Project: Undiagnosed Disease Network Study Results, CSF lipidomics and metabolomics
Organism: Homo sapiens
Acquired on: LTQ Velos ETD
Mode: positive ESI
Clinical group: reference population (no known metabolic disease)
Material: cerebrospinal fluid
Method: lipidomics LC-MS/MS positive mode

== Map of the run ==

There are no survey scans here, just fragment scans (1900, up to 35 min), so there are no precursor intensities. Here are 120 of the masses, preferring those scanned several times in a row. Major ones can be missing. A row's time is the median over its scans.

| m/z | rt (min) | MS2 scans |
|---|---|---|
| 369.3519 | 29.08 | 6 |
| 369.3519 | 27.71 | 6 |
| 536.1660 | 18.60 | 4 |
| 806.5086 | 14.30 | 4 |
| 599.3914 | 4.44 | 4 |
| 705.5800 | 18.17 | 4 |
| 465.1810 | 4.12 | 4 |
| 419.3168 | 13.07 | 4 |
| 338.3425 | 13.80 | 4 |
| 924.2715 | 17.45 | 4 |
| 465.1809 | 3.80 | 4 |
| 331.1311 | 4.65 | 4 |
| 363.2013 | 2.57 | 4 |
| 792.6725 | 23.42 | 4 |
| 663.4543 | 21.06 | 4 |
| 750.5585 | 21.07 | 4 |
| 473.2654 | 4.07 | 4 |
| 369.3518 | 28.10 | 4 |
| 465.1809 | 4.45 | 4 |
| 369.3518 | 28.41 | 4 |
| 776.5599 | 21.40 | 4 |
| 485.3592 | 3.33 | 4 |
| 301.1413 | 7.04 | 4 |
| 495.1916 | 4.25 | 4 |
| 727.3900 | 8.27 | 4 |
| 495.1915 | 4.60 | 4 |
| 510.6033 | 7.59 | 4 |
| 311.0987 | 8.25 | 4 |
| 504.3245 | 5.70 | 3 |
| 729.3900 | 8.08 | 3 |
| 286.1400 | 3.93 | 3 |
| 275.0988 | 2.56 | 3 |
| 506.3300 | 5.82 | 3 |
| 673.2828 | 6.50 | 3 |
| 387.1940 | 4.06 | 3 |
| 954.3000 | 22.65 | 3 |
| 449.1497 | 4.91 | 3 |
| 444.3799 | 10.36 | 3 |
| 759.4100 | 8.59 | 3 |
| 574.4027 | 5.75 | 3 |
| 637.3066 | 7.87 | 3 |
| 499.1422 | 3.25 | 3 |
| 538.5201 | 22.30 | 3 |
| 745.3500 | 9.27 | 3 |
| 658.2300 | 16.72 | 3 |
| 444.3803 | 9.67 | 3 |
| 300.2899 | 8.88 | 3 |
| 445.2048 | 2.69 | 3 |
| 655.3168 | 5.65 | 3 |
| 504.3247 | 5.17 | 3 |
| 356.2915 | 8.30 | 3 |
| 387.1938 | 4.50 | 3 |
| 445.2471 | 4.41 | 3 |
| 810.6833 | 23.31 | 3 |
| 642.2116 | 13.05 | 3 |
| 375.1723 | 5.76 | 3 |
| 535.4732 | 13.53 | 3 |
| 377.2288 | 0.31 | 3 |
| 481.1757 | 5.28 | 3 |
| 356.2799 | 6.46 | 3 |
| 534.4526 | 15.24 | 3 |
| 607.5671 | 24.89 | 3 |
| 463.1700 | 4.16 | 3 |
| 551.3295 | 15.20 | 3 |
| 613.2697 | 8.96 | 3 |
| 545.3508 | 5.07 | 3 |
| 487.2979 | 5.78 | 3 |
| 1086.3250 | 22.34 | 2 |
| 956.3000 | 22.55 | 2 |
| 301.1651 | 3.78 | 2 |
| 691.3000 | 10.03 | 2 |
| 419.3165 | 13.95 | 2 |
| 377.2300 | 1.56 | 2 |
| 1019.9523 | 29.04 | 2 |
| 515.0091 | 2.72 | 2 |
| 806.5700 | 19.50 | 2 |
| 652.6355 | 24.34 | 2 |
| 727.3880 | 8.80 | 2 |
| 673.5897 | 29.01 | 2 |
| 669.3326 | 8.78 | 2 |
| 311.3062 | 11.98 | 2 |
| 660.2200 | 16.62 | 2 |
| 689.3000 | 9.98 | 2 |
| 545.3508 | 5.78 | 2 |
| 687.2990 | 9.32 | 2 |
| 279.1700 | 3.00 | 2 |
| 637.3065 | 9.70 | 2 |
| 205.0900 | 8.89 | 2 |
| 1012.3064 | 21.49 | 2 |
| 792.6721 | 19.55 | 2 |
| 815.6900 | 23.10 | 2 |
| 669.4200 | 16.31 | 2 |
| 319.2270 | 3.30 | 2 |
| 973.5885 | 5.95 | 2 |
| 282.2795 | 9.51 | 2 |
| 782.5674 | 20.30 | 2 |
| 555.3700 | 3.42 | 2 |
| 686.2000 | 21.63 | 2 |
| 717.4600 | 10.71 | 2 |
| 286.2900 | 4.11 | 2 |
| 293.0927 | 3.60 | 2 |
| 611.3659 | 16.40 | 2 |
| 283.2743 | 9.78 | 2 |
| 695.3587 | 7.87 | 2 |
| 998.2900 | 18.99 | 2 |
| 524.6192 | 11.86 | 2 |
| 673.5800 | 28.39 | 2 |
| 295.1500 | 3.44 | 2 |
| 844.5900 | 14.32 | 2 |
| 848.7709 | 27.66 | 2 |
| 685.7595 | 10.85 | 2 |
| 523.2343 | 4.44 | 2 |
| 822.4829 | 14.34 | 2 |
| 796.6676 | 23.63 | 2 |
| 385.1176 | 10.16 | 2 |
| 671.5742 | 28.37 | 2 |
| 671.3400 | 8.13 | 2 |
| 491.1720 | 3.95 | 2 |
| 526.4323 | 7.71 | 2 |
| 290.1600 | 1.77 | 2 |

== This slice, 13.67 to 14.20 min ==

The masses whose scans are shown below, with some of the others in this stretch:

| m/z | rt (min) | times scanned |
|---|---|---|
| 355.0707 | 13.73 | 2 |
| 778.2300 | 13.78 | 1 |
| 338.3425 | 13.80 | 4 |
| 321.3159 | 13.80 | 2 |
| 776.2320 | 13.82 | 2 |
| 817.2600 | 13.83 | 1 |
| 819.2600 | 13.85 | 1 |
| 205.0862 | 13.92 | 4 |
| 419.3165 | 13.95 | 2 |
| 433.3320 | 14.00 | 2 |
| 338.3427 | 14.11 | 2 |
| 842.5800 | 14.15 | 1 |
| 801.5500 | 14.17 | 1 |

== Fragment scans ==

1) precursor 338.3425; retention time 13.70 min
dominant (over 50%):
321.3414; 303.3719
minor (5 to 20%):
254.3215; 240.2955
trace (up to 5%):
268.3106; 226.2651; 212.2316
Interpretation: Tentative composition C22H44NO+.

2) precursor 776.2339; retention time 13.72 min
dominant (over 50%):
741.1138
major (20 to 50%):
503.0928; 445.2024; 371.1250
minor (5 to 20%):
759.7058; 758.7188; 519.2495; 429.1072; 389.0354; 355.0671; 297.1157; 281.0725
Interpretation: Likely siloxane background ion. This scan alone may not settle the call.

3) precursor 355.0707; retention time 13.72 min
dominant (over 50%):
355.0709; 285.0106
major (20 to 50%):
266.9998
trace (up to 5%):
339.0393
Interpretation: Likely siloxane background ion.

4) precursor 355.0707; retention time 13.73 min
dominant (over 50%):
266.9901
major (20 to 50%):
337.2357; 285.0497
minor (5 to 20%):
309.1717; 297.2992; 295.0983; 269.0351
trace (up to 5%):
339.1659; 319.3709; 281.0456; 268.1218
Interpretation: Likely inorganic or metal-containing ion. This scan alone may not settle the call.

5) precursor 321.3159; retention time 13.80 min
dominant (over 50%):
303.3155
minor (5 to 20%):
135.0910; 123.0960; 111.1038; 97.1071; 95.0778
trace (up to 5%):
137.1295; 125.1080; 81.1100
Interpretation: Tentative composition C22H41O+. Another ion of the same compound would help confirm this. Some main peaks are unassigned, so the spectrum may be mixed.

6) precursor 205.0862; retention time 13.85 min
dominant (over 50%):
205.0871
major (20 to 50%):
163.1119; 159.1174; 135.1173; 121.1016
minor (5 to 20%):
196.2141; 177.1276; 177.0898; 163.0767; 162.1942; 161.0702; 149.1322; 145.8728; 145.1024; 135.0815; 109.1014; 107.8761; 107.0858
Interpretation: Ion formula C12H13O3+; adduct and structure open. This scan alone may not settle the call.

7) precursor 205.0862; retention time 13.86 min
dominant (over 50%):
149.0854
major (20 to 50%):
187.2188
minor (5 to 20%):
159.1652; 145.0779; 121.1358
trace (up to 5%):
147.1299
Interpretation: Tentative composition C12H13O3+. This scan alone may not settle the call. Some main peaks are unassigned, so the spectrum may be mixed.

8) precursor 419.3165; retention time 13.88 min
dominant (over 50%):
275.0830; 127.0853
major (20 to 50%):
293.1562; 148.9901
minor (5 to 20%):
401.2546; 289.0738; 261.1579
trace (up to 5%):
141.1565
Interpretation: Tentative composition C26H43O4+. This scan alone may not settle the call. Some main peaks are unassigned, so the spectrum may be mixed.

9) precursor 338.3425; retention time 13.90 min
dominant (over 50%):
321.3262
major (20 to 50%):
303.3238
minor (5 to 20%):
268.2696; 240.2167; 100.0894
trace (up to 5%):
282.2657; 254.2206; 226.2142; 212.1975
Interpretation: Tentative composition C22H44NO+. This scan alone may not settle the call. Some main peaks are unassigned, so the spectrum may be mixed.

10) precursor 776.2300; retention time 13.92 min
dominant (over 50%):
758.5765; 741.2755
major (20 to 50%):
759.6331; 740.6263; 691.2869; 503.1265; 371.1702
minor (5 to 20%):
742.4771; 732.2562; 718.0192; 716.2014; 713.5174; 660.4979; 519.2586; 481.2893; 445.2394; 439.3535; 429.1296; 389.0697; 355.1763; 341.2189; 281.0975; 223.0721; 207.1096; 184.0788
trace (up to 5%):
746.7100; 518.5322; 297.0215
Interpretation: Likely siloxane background ion. This scan alone may not settle the call.

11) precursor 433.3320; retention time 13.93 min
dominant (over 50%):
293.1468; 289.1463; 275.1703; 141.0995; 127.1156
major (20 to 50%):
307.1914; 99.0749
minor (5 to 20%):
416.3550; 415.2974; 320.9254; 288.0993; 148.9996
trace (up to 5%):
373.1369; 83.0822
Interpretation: Tentative composition C27H45O4+. This scan alone may not settle the call. Some main peaks are unassigned, so the spectrum may be mixed.

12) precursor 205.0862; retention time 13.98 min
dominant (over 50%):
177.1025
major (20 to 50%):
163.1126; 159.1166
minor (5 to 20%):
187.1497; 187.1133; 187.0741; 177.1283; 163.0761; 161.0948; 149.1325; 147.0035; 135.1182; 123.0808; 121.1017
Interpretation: Ion formula C12H13O3+; adduct and structure open. This scan alone may not settle the call.

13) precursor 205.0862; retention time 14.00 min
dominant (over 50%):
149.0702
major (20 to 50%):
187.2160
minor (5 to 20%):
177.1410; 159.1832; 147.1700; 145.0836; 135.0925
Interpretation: Tentative composition C12H13O3+. This scan alone may not settle the call. Some main peaks are unassigned, so the spectrum may be mixed.

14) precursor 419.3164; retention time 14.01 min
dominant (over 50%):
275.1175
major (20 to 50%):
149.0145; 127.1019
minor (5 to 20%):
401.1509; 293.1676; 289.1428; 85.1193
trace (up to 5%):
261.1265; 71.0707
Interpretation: Tentative composition C26H43O4+. This scan alone may not settle the call. Some main peaks are unassigned, so the spectrum may be mixed.

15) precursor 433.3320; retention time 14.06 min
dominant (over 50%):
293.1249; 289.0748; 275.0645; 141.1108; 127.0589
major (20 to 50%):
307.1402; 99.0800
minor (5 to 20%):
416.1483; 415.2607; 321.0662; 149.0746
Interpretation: Tentative composition C27H45O4+. This scan alone may not settle the call. Some main peaks are unassigned, so the spectrum may be mixed.

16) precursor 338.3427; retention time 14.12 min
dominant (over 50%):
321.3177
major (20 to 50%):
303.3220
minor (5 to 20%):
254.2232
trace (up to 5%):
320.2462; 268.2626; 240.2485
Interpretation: Tentative composition C22H44NO+. This scan alone may not settle the call.

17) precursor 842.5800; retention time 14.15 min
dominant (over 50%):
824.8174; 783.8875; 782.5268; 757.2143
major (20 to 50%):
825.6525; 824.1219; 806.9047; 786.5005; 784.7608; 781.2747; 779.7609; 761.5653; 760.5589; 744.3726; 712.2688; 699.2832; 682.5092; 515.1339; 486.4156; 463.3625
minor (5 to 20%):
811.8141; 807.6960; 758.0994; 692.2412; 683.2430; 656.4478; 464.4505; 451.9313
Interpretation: Tentative composition C50H76N5O6+. Another ion of the same compound would help confirm this.

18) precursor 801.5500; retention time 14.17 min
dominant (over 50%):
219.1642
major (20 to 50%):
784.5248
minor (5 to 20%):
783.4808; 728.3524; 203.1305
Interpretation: Tentative composition C48H73N4O6+. This scan alone may not settle the call. Some main peaks are unassigned, so the spectrum may be mixed.

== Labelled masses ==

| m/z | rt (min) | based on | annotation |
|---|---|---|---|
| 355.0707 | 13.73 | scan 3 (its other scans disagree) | probably a siloxane background ion |
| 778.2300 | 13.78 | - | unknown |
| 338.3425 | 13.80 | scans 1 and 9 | tentatively C22H44NO+ |
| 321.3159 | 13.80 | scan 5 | tentatively C22H41O+ (the spectrum may be mixed) |
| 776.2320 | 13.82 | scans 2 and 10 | probably a siloxane background ion |
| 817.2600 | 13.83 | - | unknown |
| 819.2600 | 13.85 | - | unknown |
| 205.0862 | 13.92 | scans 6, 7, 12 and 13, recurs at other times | probably C12H13O3+ (perhaps background, or a peak's tail) |
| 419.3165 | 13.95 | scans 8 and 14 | tentatively C26H43O4+ (the spectrum may be mixed) |
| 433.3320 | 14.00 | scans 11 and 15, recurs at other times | tentatively C27H45O4+ (the spectrum may be mixed) (perhaps background, or a peak's tail) |
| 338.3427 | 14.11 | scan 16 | tentatively C22H44NO+ |
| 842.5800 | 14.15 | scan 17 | tentatively C50H76N5O6+ |
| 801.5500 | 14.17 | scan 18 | tentatively C48H73N4O6+ (the spectrum may be mixed) |